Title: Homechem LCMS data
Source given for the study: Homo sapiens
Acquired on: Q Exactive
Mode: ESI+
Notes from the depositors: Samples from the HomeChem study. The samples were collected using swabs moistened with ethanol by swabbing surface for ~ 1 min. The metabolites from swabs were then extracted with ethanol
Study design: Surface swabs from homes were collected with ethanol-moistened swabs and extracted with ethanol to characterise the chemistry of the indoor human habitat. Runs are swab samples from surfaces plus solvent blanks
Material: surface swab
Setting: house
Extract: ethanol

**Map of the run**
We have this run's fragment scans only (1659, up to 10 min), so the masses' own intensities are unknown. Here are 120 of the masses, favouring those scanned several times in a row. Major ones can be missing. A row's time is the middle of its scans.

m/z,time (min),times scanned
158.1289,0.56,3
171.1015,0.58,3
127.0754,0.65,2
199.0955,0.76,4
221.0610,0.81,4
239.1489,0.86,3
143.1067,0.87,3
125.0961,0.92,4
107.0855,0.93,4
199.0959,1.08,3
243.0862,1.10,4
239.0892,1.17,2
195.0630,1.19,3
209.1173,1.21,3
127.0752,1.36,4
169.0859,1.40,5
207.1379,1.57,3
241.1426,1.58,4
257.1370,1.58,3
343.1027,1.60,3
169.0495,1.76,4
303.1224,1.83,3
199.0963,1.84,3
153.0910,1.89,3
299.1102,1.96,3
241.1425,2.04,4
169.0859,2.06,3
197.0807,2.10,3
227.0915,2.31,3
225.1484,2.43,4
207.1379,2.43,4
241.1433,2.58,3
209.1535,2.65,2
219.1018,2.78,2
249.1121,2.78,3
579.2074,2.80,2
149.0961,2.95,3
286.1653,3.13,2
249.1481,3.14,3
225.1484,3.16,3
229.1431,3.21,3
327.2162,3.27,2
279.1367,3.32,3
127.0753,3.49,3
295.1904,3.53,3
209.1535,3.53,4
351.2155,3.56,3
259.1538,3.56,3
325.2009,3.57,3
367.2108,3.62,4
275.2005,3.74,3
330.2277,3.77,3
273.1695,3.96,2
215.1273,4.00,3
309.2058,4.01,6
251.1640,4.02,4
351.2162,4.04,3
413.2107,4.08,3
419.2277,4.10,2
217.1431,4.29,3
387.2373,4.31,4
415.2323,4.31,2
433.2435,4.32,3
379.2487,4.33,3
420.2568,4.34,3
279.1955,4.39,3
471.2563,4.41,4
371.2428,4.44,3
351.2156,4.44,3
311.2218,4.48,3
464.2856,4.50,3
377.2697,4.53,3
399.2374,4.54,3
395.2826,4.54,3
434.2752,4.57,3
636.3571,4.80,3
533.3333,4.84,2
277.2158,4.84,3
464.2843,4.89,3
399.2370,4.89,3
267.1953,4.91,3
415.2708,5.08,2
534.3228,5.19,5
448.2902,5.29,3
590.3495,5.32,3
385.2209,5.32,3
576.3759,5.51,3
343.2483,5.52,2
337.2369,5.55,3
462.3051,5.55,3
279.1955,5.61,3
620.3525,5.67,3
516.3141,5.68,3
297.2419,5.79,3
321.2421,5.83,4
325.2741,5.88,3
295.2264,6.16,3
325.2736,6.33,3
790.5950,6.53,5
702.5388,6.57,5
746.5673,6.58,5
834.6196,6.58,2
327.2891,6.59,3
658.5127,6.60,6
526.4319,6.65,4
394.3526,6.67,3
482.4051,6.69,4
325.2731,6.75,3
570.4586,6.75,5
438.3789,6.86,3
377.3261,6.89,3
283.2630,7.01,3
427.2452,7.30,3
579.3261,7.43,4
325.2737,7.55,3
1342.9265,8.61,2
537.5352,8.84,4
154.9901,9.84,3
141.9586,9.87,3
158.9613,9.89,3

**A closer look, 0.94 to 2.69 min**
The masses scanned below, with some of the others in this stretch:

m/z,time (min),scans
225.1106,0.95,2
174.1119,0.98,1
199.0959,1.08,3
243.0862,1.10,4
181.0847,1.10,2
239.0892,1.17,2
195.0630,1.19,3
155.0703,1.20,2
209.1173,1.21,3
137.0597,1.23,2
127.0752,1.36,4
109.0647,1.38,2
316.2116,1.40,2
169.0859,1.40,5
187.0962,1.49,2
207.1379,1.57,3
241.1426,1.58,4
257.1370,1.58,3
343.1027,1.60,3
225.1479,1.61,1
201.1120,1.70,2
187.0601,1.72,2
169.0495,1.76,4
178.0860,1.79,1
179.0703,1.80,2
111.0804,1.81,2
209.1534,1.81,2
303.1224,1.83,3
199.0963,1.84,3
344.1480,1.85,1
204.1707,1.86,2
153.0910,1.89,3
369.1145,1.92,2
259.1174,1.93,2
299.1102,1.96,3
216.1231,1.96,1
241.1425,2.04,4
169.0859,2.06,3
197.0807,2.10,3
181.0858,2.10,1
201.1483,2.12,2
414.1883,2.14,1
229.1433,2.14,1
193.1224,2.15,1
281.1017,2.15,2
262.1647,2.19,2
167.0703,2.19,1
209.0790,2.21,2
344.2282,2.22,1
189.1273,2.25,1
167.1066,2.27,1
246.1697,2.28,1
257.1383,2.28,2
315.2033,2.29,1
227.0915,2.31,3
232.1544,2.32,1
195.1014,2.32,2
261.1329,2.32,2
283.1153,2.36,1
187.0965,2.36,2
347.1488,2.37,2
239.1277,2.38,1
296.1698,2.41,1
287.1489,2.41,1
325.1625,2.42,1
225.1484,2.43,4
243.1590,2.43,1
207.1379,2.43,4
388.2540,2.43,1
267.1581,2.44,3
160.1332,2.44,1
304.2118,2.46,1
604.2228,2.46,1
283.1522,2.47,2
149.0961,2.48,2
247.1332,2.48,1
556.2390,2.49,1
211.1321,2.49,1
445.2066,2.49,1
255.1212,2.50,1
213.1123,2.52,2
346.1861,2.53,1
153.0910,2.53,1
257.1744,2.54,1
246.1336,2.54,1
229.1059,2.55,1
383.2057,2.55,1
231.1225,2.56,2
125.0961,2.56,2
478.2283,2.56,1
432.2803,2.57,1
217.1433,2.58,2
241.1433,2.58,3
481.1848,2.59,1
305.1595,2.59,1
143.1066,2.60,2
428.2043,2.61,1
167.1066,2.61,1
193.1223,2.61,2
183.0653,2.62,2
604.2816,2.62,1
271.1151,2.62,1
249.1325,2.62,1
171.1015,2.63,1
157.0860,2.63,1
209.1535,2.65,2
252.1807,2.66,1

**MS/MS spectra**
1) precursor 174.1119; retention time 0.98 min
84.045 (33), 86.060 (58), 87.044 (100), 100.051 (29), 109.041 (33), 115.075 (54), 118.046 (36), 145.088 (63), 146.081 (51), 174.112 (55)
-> Composition C8H16NO3+; not identified further.
Peak assignments: 84.045 = C4H6NO+ (C4H10O2 lost); 86.060 = C4H8NO+ (C4H8O2 lost); 87.044 = C4H7O2+ (C4H9NO lost); 115.075 = C6H11O2+ (C2H5NO lost); 146.081 = C6H12NO3+ (C2H4 lost); 174.112 = C8H16NO3+ precursor

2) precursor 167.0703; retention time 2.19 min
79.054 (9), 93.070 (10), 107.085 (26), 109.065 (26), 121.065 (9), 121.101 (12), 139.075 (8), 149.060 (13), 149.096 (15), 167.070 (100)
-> Likely formula C9H10O3 ([M+H]+, ion C9H11O3+).
Peak assignments: 79.054 = C6H7+ (C3H4O3 lost); 93.070 = C7H9+ (C2H2O3 lost); 109.065 = C7H9O+ (C2H2O2 lost); 121.065 = C8H9O+ (CH2O2 lost); 139.075 = C8H11O2+ (CO lost); 149.060 = C9H9O2+ (H2O lost); 167.070 = C9H11O3+ precursor

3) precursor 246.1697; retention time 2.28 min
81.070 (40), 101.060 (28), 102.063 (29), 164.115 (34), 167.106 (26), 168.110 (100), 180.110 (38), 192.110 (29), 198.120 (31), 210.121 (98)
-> Likely formula C12H20O4 ([M+NH4]+, ion C12H24NO4+). Much of the strong signal is not assigned to this ion.

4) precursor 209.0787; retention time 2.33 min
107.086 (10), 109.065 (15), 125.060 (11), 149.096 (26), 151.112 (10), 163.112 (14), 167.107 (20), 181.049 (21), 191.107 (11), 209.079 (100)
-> By mass alone: 125.060 C7H9O2+, 109.065 C7H9O+, 107.086 C8H11+.

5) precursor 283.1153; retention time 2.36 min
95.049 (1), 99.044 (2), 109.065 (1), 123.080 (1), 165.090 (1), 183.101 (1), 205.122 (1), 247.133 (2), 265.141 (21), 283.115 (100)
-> Composition C12H20NaO6+; not identified further. This scan alone may not settle the call.

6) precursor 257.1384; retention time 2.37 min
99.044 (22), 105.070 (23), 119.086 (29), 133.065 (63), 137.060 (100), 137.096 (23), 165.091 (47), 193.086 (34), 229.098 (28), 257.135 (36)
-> Likely formula C13H20O5 ([M+H]+, ion C13H21O5+).
Peak assignments: 99.044 = C5H7O2+ (C8H14O3 lost); 105.070 = C8H9+ (C5H12O5 lost); 119.086 = C9H11+ (C4H10O5 lost); 133.065 = C9H9O+; 137.060 = C8H9O2+ (C5H12O3 lost); 137.096 = C9H13O+ (C4H8O4 lost); 165.091 = C10H13O2+ (C3H8O3 lost); 193.086 = C11H13O3+; 257.135 = C13H21O5+ precursor

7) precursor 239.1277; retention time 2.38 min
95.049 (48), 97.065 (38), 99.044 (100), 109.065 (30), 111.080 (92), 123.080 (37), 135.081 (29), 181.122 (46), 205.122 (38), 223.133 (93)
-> Best ion formula, uncertain: C13H19O4+. This ion alone may not settle the call.
Peak assignments: 95.049 = C6H7O+ (C7H12O3 lost); 97.065 = C6H9O+ (C7H10O3 lost); 99.044 = C5H7O2+ (C8H12O2 lost); 109.065 = C7H9O+ (C6H10O3 lost); 111.080 = C7H11O+ (C6H8O3 lost); 181.122 = C11H17O2+ (C2H2O2 lost)

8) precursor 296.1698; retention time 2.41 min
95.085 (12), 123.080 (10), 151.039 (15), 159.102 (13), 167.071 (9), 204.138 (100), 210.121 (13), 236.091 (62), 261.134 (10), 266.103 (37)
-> Best ion formula, uncertain: C12H26NO7+. This scan alone may not settle the call.

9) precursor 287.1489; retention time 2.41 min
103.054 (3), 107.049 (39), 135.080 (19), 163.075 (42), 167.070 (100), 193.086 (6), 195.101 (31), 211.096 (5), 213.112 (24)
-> [M+H]+ of C14H22O6; best candidate, uncertain: COc1cc(CCCO)cc(OC)c1OC(CO)CO. Likely class: Benzene and substituted derivatives.
Ranked candidates for C14H22O6 [M+H]+: COc1cc(CCCO)cc(OC)c1OC(CO)CO: 67%; none of these: 33%
Peak assignments: 107.049 = C7H7O+ (C7H16O5 lost); 167.070 = C9H11O3+ (C5H12O3 lost); 193.086 = C11H13O3+; 195.101 = C11H15O3+ (C3H8O3 lost); 211.096 = C11H15O4+ (C3H8O2 lost); 213.112 = C11H17O4+ (C3H6O2 lost)

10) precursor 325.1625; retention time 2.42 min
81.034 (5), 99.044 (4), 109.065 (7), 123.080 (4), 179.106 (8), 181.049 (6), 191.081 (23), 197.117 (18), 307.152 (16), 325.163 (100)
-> Likely formula C15H26O6 ([M+Na]+, ion C15H26NaO6+). This scan alone may not settle the call.
Peak assignments: 81.034 = C5H5O+; 99.044 = C5H7O2+; 109.065 = C7H9O+; 179.106 = C11H15O2+; 197.117 = C11H17O3+ (C4H9NaO3 lost); 307.152 = C15H24NaO5+ (H2O lost); 325.163 = C15H26NaO6+ precursor

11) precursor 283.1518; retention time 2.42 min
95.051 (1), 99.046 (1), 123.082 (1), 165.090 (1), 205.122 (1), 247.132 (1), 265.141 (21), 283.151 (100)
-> Likely formula C13H24O5 ([M+Na]+, ion C13H24NaO5+).
Peak assignments: 265.141 = C13H22NaO4+ (H2O lost); 283.151 = C13H24NaO5+ precursor

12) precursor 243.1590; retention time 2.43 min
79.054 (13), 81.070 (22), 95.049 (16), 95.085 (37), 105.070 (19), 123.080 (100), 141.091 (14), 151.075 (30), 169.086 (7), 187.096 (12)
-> Likely formula C13H22O4 ([M+H]+, ion C13H23O4+).
Peak assignments: 79.054 = C6H7+ (C7H16O4 lost); 81.070 = C6H9+ (C7H14O4 lost); 95.049 = C6H7O+ (C7H16O3 lost); 95.085 = C7H11+ (C6H12O4 lost); 105.070 = C8H9+; 141.091 = C8H13O2+ (C5H10O2 lost); 169.086 = C9H13O3+ (C4H10O lost); 187.096 = C9H15O4+ (C4H8 lost)

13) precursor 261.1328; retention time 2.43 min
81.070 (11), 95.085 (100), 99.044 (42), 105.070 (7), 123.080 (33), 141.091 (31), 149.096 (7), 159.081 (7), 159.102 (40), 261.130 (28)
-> Best ion formula, uncertain: C12H21O6+.
Peak assignments: 81.070 = C6H9+ (C6H12O6 lost); 95.085 = C7H11+ (C5H10O6 lost); 99.044 = C5H7O2+ (C7H14O4 lost); 105.070 = C8H9+; 141.091 = C8H13O2+ (C4H8O4 lost); 149.096 = C10H13O+; 159.081 = C11H11O+; 159.102 = C8H15O3+ (C4H6O3 lost)

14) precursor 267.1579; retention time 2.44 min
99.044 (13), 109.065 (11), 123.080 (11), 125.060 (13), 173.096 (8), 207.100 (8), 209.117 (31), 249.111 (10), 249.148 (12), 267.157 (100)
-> Losses from the precursor: H2O to 249.148. Formula candidates: C15H23O4+, score 0.81. If C15H23O4+: peaks explained: 249.148 C15H21O3+, 209.117 C12H17O3+, 173.096 C12H13O+, 125.060 C7H9O2+, 109.065 C7H9O+, 99.044 C5H7O2+.

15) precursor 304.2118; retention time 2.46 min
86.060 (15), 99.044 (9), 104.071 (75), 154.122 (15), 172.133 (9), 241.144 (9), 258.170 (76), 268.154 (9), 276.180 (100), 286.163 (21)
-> A weak lead: CAR 8:0;O, C15H29NO5, [M+H]+. This scan alone may not settle the call.
Peak assignments: 86.060 = C4H8NO+; 99.044 = C5H7O2+; 104.071 = C4H10NO2+; 154.122 = C9H16NO+ (C6H14O4 lost); 172.133 = C9H18NO2+ (C6H12O3 lost); 241.144 = C13H21O4+; 258.170 = C13H24NO4+ (C2H6O lost); 276.180 = C13H26NO5+ (C2H4 lost)

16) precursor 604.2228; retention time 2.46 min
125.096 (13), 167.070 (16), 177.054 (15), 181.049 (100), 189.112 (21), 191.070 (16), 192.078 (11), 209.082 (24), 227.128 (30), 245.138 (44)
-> Tentatively COc1cc(C(=O)OCC2OC(OC(CO)C(O)c3cc(OC)c(O)c(OC)c3)C(O)C(O)C2O)cc(OC)c1O or a related isomer (C26H34O15, [M+NH4]+).
Ranked candidates for C26H34O15 [M+NH4]+: COc1cc(C(=O)OCC2OC(OC(CO)C(O)c3cc(OC)c(O)c(OC)c3)C(O)C(O)C2O)cc(OC)c1O: 34%; COc1cc(C(=O)OCC2OC(Oc3c(OC)cc(C(O)C(O)CO)cc3OC)C(O)C(O)C2O)cc(OC)c1O (in silico): 4%; none of these: 62%
Peak assignments: 167.070 = C9H11O3+; 177.054 = C10H9O3+; 181.049 = C9H9O4+; 189.112 = C9H17O4+; 191.070 = C11H11O3+; 192.078 = C11H12O3+•; 209.082 = C11H13O4+; 227.128 = C12H19O4+; 245.138 = C12H21O5+

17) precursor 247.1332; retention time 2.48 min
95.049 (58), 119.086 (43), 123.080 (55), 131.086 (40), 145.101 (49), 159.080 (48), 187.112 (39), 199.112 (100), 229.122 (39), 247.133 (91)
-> Composition C15H19O3+; not identified further.
Peak assignments: 95.049 = C6H7O+ (C9H12O2 lost); 119.086 = C9H11+ (C6H8O3 lost); 131.086 = C10H11+ (C5H8O3 lost); 145.101 = C11H13+ (C4H6O3 lost); 159.080 = C11H11O+ (C4H8O2 lost); 187.112 = C13H15O+ (C2H4O2 lost); 199.112 = C14H15O+ (CH4O2 lost); 229.122 = C15H17O2+ (H2O lost); 247.133 = C15H19O3+ precursor

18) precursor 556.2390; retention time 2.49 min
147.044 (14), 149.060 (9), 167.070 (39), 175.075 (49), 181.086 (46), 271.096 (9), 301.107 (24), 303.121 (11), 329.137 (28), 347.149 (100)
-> Likely formula C26H34O12 ([M+NH4]+, ion C26H38NO12+).
Peak assignments: 147.044 = C9H7O2+; 149.060 = C9H9O2+; 167.070 = C9H11O3+; 175.075 = C11H11O2+; 181.086 = C10H13O3+; 271.096 = C16H15O4+; 301.107 = C17H17O5+; 329.137 = C19H21O5+; 347.149 = C19H23O6+

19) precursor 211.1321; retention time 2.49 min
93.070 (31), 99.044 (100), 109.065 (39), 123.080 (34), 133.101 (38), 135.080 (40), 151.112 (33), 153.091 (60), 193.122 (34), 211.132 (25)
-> Composition C12H19O3+; not identified further.
Peak assignments: 93.070 = C7H9+ (C5H10O3 lost); 99.044 = C5H7O2+ (C7H12O lost); 109.065 = C7H9O+ (C5H10O2 lost); 151.112 = C10H15O+ (C2H4O2 lost); 153.091 = C9H13O2+ (C3H6O lost); 193.122 = C12H17O2+ (H2O lost); 211.132 = C12H19O3+ precursor

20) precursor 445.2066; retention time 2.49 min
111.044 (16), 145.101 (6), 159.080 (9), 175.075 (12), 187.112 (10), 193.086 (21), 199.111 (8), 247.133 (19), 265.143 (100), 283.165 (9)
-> Level 2: C21H32O10 | [M+H]+ | CC(C=CC1(O)C2(C)COC1(C)CC(OC1OC(CO)C(O)C(O)C1O)C2)=CC(=O)O A positional isomer or stereoisomer could give the same spectrum.
Peak assignments: 111.044 = C6H7O2+; 145.101 = C11H13+; 159.080 = C11H11O+; 175.075 = C11H11O2+; 187.112 = C13H15O+; 193.086 = C11H13O3+; 199.111 = C14H15O+; 247.133 = C15H19O3+ (C6H14O7 lost); 265.143 = C15H21O4+ (C6H12O6 lost)

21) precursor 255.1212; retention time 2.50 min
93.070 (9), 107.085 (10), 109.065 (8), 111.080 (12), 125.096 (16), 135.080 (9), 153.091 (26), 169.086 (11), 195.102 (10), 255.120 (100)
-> Formula candidates: C13H19O5+, score 0.88. If right, neutral C13H18O5, [M+H]+. If C13H19O5+: fragments: 195.102 C11H15O3+, 169.086 C9H13O3+, 153.091 C9H13O2+, 111.080 C7H11O+, 109.065 C7H9O+, 107.085 C8H11+, 93.070 C7H9+.

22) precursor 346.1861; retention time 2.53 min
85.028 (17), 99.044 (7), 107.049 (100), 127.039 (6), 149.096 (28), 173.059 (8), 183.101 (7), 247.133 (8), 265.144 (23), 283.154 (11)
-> Tentatively Rhododendrin, CC(CCc1ccc(O)cc1)OC1OC(CO)C(O)C(O)C1O or a related isomer (C16H24O7, [M+NH4]+).
Peak assignments: 85.028 = C4H5O2+; 99.044 = C5H7O2+; 107.049 = C7H7O+; 127.039 = C6H7O3+; 149.096 = C10H13O+ (C6H15NO6 lost); 173.059 = C11H9O2+; 183.101 = C10H15O3+ (C6H13NO4 lost); 247.133 = C15H19O3+; 265.144 = C15H21O4+; 283.154 = C15H23O5+ (CH5NO2 lost)

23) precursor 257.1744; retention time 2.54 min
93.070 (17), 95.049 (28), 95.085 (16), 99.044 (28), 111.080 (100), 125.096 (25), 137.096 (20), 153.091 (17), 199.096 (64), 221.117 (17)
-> Composition C14H25O4+; not identified further.
Peak assignments: 93.070 = C7H9+ (C7H16O4 lost); 95.049 = C6H7O+ (C8H18O3 lost); 95.085 = C7H11+ (C7H14O4 lost); 99.044 = C5H7O2+ (C9H18O2 lost); 111.080 = C7H11O+ (C7H14O3 lost); 137.096 = C9H13O+ (C5H12O3 lost); 153.091 = C9H13O2+ (C5H12O2 lost); 199.096 = C10H15O4+ (C4H10 lost)

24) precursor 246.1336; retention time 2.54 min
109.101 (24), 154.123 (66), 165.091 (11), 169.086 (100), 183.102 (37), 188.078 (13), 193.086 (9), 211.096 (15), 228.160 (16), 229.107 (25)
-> Composition C11H20NO5+; not identified further.
Peak assignments: 109.101 = C8H13+ (C3H7NO5 lost); 154.123 = C9H16NO+ (C2H4O4 lost); 165.091 = C10H13O2+; 169.086 = C9H13O3+ (C2H7NO2 lost); 183.102 = C10H15O3+ (CH5NO2 lost); 193.086 = C11H13O3+ (2 H2O + NH3 lost); 211.096 = C11H15O4+ (H2O + NH3 lost); 229.107 = C11H17O5+ (NH3 lost)

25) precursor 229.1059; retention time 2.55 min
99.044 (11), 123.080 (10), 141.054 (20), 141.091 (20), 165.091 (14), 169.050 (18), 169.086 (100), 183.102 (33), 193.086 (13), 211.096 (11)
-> Likely formula C11H16O5 ([M+H]+, ion C11H17O5+).
Peak assignments: 99.044 = C5H7O2+ (C6H10O3 lost); 141.054 = C7H9O3+ (C4H8O2 lost); 141.091 = C8H13O2+ (C3H4O3 lost); 165.091 = C10H13O2+ (CH2O2 + H2O lost); 169.050 = C8H9O4+ (C3H8O lost); 169.086 = C9H13O3+ (C2H4O2 lost); 183.102 = C10H15O3+ (CH2O2 lost); 193.086 = C11H13O3+ (2 H2O lost); 211.096 = C11H15O4+ (H2O lost)

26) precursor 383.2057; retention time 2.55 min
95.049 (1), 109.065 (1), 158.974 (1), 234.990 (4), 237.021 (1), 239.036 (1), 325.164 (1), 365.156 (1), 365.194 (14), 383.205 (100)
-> Likely formula C18H32O7 ([M+Na]+, ion C18H32NaO7+). This scan alone may not settle the call.
Peak assignments: 95.049 = C6H7O+; 109.065 = C7H9O+; 365.194 = C18H30NaO6+ (H2O lost); 383.205 = C18H32NaO7+ precursor

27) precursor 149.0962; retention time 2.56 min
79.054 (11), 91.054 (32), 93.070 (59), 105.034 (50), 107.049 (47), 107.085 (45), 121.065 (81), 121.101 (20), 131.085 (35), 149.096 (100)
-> Composition C10H13O+; not identified further.
Peak assignments: 79.054 = C6H7+ (C4H6O lost); 91.054 = C7H7+ (C3H6O lost); 93.070 = C7H9+ (C3H4O lost); 105.034 = C7H5O+ (C3H8 lost); 107.049 = C7H7O+ (C3H6 lost); 107.085 = C8H11+ (C2H2O lost); 121.065 = C8H9O+ (C2H4 lost); 131.085 = C10H11+ (H2O lost); 149.096 = C10H13O+ precursor

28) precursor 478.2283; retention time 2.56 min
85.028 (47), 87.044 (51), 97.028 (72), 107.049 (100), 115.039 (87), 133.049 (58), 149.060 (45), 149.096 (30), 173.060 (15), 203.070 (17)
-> C21H32O11, [M+NH4]+, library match (level 2). SMILES CC(CCc1ccc(O)cc1)OC1OC(COC2OCC(O)(CO)C2O)C(O)C(O)C1O A positional isomer or stereoisomer could give the same spectrum.
Peak assignments: 85.028 = C4H5O2+; 87.044 = C4H7O2+; 97.028 = C5H5O2+; 107.049 = C7H7O+; 115.039 = C5H7O3+; 133.049 = C5H9O4+; 149.060 = C9H9O2+; 149.096 = C10H13O+; 173.060 = C11H9O2+; 203.070 = C12H11O3+

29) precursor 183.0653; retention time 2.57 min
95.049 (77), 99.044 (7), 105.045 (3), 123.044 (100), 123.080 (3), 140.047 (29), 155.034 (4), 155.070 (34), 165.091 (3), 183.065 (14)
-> Likely formula C9H10O4 ([M+H]+, ion C9H11O4+).
Ranked candidates for C9H10O4 [M+H]+: Syringaldehyde, COc1cc(C=O)cc(OC)c1O: 29%; 5-hydroxy-2,4-dimethoxybenzaldehyde, COc1cc(OC)c(C=O)cc1O: 3%; 4-hydroxy-2,5-dimethoxybenzaldehyde, COc1cc(C=O)c(OC)cc1O: 3%; none of these: 65%
Peak assignments: 95.049 = C6H7O+ (C3H4O3 lost); 99.044 = C5H7O2+ (C4H4O2 lost); 123.044 = C7H7O2+ (C2H4O2 lost); 140.047 = C7H8O3+•; 155.034 = C7H7O4+ (C2H4 lost); 155.070 = C8H11O3+ (CO lost); 183.065 = C9H11O4+ precursor

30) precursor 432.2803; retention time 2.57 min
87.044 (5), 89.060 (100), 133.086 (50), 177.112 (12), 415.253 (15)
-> Likely Nonaethylene glycol, OCCOCCOCCOCCOCCOCCOCCOCCOCCO (C18H38O10, [M+NH4]+).
Ranked candidates for C18H38O10 [M+NH4]+: Nonaethylene glycol, OCCOCCOCCOCCOCCOCCOCCOCCOCCO: 88%; none of these: 12%
Peak assignments: 87.044 = C4H7O2+; 89.060 = C4H9O2+ (*CCOCCO); 177.112 = C8H17O4+ (*CCOCCOCCOCCO); 415.253 = C18H39O10+ (NH3 lost)

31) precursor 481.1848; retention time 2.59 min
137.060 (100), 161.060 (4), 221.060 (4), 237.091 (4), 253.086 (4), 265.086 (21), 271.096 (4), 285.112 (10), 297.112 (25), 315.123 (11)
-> Best ion formula, uncertain: C27H29O8+.
Peak assignments: 137.060 = C8H9O2+; 161.060 = C10H9O2+; 237.091 = C16H13O2+; 265.086 = C17H13O3+; 271.096 = C16H15O4+; 285.112 = C17H17O4+ (C10H12O4 lost); 297.112 = C18H17O4+ (C9H12O4 lost); 315.123 = C18H19O5+ (C9H10O3 lost)

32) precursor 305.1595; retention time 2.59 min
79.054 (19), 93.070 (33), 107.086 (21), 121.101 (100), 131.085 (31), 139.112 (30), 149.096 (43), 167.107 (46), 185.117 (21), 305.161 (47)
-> Likely formula C14H24O7 ([M+H]+, ion C14H25O7+).
Peak assignments: 79.054 = C6H7+; 93.070 = C7H9+; 107.086 = C8H11+ (C6H14O7 lost); 131.085 = C10H11+; 139.112 = C9H15O+ (C5H10O6 lost); 149.096 = C10H13O+; 167.107 = C10H15O2+ (C4H10O5 lost); 185.117 = C10H17O3+ (C4H8O4 lost); 305.161 = C14H25O7+ precursor

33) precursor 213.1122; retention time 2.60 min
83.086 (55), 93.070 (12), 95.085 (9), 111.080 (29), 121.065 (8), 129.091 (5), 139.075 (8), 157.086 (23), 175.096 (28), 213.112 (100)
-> Composition C11H17O4+; not identified further.
Peak assignments: 83.086 = C6H11+ (C5H6O4 lost); 93.070 = C7H9+ (C4H8O4 lost); 95.085 = C7H11+ (C4H6O4 lost); 111.080 = C7H11O+ (C4H6O3 lost); 121.065 = C8H9O+ (C3H8O3 lost); 129.091 = C7H13O2+ (C4H4O2 lost); 139.075 = C8H11O2+ (C3H6O2 lost); 157.086 = C8H13O3+ (C3H4O lost); 175.096 = C8H15O4+ (C3H2 lost); 213.112 = C11H17O4+ precursor

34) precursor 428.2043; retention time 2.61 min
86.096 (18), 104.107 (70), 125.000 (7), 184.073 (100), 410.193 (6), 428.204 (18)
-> Probably LPC 9:1;O2, C17H34NO9P, as [M+H]+.
Peak assignments: 86.096 = C5H12N+; 104.107 = C5H14NO+; 125.000 = C2H6O4P+; 184.073 = C5H15NO4P+; 410.193 = C17H33NO8P+ (H2O lost); 428.204 = C17H35NO9P+ precursor

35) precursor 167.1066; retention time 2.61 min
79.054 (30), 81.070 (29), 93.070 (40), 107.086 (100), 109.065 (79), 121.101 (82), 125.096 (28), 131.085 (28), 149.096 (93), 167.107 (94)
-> Composition C10H15O2+; not identified further.
Peak assignments: 79.054 = C6H7+ (C4H8O2 lost); 81.070 = C6H9+ (C4H6O2 lost); 93.070 = C7H9+ (C3H6O2 lost); 107.086 = C8H11+ (C2H4O2 lost); 109.065 = C7H9O+ (C3H6O lost); 131.085 = C10H11+ (2 H2O lost); 149.096 = C10H13O+ (H2O lost); 167.107 = C10H15O2+ precursor

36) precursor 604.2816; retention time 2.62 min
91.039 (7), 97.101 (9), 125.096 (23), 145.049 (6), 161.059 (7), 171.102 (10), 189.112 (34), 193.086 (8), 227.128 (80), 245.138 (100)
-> Likely formula C24H42O16 ([M+NH4]+, ion C24H46NO16+).
Peak assignments: 91.039 = C3H7O3+; 97.101 = C7H13+; 145.049 = C6H9O4+; 161.059 = C10H9O2+; 171.102 = C9H15O3+; 189.112 = C9H17O4+; 193.086 = C11H13O3+; 227.128 = C12H19O4+; 245.138 = C12H21O5+

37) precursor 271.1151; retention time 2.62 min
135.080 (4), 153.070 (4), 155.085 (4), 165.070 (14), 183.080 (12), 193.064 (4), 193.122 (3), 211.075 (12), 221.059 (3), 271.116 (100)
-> Best ion formula, uncertain: C11H20NaO6+. This ion alone may not settle the call.

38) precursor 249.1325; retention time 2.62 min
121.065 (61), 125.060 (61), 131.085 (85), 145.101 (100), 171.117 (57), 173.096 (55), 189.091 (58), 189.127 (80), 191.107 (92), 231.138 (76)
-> Best ion formula, uncertain: C11H21O6+. This scan alone may not settle the call.

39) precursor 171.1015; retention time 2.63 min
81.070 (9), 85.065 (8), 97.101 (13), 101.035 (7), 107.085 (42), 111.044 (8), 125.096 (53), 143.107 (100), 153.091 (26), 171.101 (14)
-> Composition C9H15O3+; not identified further.
Peak assignments: 81.070 = C6H9+ (C3H6O3 lost); 85.065 = C5H9O+ (C4H6O2 lost); 97.101 = C7H13+ (C2H2O3 lost); 107.085 = C8H11+ (CH2O2 + H2O lost); 111.044 = C6H7O2+ (C3H8O lost); 143.107 = C8H15O2+ (CO lost); 153.091 = C9H13O2+ (H2O lost); 171.101 = C9H15O3+ precursor

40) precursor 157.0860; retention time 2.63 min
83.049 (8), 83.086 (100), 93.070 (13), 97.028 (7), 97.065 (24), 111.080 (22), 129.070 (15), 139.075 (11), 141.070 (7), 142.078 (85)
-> Composition C8H13O3+; not identified further. May be an in-source fragment.
Peak assignments: 83.049 = C5H7O+ (C3H6O2 lost); 83.086 = C6H11+ (C2H2O3 lost); 93.070 = C7H9+ (CH2O2 + H2O lost); 97.028 = C5H5O2+ (C3H8O lost); 97.065 = C6H9O+ (C2H4O2 lost); 111.080 = C7H11O+ (CH2O2 lost); 139.075 = C8H11O2+ (H2O lost)

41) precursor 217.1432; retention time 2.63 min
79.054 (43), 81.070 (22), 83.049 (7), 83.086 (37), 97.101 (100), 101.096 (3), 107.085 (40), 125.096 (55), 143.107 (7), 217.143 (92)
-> Composition C11H21O4+; not identified further.
Peak assignments: 79.054 = C6H7+; 81.070 = C6H9+ (C5H12O4 lost); 83.049 = C5H7O+ (C6H14O3 lost); 83.086 = C6H11+ (C5H10O4 lost); 97.101 = C7H13+ (C4H8O4 lost); 107.085 = C8H11+; 143.107 = C8H15O2+ (C3H6O2 lost); 217.143 = C11H21O4+ precursor

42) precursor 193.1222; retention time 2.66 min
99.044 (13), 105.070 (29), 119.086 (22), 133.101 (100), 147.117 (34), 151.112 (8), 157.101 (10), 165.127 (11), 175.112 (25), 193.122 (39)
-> Composition C12H17O2+; not identified further.
Peak assignments: 99.044 = C5H7O2+ (C7H10 lost); 105.070 = C8H9+ (C4H8O2 lost); 119.086 = C9H11+ (C3H6O2 lost); 147.117 = C11H15+ (CH2O2 lost); 151.112 = C10H15O+ (C2H2O lost); 157.101 = C12H13+ (2 H2O lost); 165.127 = C11H17O+ (CO lost); 175.112 = C12H15O+ (H2O lost); 193.122 = C12H17O2+ precursor

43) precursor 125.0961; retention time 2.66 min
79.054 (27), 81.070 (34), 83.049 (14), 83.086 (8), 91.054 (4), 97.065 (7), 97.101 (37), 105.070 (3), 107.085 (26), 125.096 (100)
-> Composition C8H13O+; not identified further. May be an in-source fragment.
Peak assignments: 79.054 = C6H7+ (C2H6O lost); 81.070 = C6H9+ (C2H4O lost); 83.049 = C5H7O+ (C3H6 lost); 83.086 = C6H11+ (C2H2O lost); 91.054 = C7H7+; 97.065 = C6H9O+ (C2H4 lost); 97.101 = C7H13+ (CO lost); 107.085 = C8H11+ (H2O lost)

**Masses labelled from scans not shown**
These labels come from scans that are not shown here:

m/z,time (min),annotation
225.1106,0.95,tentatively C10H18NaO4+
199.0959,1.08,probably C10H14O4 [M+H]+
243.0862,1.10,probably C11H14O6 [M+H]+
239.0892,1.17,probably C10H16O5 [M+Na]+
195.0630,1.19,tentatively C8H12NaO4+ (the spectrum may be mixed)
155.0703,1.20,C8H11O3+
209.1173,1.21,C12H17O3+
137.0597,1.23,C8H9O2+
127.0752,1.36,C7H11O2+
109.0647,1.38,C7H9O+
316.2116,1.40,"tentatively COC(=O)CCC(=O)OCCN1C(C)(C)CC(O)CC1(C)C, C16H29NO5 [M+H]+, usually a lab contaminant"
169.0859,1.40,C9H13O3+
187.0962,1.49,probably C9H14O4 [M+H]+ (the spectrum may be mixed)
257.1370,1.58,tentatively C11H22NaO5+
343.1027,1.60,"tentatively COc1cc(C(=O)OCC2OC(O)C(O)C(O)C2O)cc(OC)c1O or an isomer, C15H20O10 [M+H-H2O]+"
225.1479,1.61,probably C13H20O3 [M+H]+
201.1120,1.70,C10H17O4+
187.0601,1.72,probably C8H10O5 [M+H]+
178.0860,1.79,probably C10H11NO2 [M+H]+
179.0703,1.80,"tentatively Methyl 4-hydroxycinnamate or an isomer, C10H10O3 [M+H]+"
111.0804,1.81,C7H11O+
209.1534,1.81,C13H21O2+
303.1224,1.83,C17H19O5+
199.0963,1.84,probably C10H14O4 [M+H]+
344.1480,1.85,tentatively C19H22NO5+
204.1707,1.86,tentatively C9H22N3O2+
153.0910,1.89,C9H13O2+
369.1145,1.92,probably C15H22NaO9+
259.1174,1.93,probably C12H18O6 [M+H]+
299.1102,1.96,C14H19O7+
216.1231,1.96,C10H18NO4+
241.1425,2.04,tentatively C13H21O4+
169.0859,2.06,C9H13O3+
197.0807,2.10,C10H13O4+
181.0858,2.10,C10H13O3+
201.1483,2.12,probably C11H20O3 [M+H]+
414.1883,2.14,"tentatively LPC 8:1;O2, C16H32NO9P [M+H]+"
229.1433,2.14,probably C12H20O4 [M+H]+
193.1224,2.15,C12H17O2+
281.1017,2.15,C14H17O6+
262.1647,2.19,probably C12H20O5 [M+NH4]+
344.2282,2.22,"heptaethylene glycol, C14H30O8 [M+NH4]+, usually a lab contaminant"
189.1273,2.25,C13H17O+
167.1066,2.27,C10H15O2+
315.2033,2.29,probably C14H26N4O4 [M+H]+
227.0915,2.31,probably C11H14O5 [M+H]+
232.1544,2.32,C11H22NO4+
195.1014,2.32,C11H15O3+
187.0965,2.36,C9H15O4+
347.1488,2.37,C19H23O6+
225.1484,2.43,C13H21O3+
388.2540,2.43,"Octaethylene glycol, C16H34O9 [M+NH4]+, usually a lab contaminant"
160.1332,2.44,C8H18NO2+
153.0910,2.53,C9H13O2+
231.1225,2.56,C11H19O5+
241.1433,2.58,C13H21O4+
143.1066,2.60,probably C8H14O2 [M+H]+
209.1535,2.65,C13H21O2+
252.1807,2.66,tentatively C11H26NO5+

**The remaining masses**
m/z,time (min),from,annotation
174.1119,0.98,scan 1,C8H16NO3+
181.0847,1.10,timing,probably [M+H-H2O]+ of the molecule that gives 199.0959 (C10H14O4)
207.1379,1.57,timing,probably [M+H-H2O]+ of the molecule that gives 225.1479 (C13H20O3)
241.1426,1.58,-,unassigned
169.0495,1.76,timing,probably [M+H-H2O]+ of the molecule that gives 187.0601 (C8H10O5)
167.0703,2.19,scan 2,probably C9H10O3 [M+H]+
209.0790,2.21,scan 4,unassigned
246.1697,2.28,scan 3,probably C12H20O4 [M+NH4]+ (the spectrum may be mixed)
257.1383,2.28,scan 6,probably C13H20O5 [M+H]+
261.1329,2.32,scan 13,tentatively C12H21O6+
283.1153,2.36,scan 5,probably C12H20NaO6+
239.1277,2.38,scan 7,tentatively C13H19O4+
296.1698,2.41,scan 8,tentatively C12H26NO7+
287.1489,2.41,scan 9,"tentatively COc1cc(CCCO)cc(OC)c1OC(CO)CO, C14H22O6 [M+H]+"
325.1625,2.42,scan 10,probably C15H26O6 [M+Na]+
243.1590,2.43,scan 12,probably C13H22O4 [M+H]+
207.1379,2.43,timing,probably [M+H-2H2O]+ of the molecule that gives 243.1590 (C13H22O4)
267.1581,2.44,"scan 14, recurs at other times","unassigned (perhaps background, or a peak's tail)"
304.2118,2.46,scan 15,"tentatively CAR 8:0;O, C15H29NO5 [M+H]+"
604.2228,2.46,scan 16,"tentatively COc1cc(C(=O)OCC2OC(OC(CO)C(O)c3cc(OC)c(O)c(OC)c3)C(O)C(O)C2O)cc(OC)c1O or an isomer, C26H34O15 [M+NH4]+"
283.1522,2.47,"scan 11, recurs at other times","probably C13H24O5 [M+Na]+ (perhaps background, or a peak's tail)"
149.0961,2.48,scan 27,C10H13O+
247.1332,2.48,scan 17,C15H19O3+
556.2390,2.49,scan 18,probably C26H34O12 [M+NH4]+
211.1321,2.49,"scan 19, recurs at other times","C12H19O3+ (perhaps background, or a peak's tail)"
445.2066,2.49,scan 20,"putatively CC(C=CC1(O)C2(C)COC1(C)CC(OC1OC(CO)C(O)C(O)C1O)C2)=CC(=O)O or an isomer, C21H32O10 [M+H]+"
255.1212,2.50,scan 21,unassigned
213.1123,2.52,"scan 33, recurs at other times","C11H17O4+ (perhaps background, or a peak's tail)"
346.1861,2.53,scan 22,"tentatively Rhododendrin or an isomer, C16H24O7 [M+NH4]+"
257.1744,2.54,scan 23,C14H25O4+
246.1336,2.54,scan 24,C11H20NO5+
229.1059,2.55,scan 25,probably C11H16O5 [M+H]+
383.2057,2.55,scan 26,probably C18H32O7 [M+Na]+
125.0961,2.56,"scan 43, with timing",probably [M+H-H2O]+ of the molecule that gives 143.1066 (C8H14O2)
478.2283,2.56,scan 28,"putatively CC(CCc1ccc(O)cc1)OC1OC(COC2OCC(O)(CO)C2O)C(O)C(O)C1O or an isomer, C21H32O11 [M+NH4]+"
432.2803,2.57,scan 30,"likely Nonaethylene glycol, C18H38O10 [M+NH4]+, usually a lab contaminant"
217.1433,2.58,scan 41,C11H21O4+
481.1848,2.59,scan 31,tentatively C27H29O8+
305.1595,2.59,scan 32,probably C14H24O7 [M+H]+
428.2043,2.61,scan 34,"likely LPC 9:1;O2, C17H34NO9P [M+H]+"
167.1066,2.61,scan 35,C10H15O2+
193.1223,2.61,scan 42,C12H17O2+
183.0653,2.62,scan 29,probably C9H10O4 [M+H]+
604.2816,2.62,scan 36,probably C24H42O16 [M+NH4]+
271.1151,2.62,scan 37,tentatively C11H20NaO6+
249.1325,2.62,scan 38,tentatively C11H21O6+
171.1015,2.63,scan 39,C9H15O3+
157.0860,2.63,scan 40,C8H13O3+

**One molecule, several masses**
- At 1.08 min, 2 masses probably come from one molecule, C10H14O4: 199.0959 [M+H]+ and 181.0847 [M+H-H2O]+.
- At 1.61 min, 2 masses probably come from one molecule, C13H20O3: 225.1479 [M+H]+ and 207.1379 [M+H-H2O]+.
- At 1.72 min, 2 masses probably come from one molecule, C8H10O5: 187.0601 [M+H]+ and 169.0495 [M+H-H2O]+.
- At 2.43 min, 2 masses probably come from one molecule, C13H22O4: 243.1590 [M+H]+ and 207.1379 [M+H-2H2O]+.
- At 2.60 min, 2 masses probably come from one molecule, C8H14O2: 143.1066 [M+H]+ and 125.0961 [M+H-H2O]+.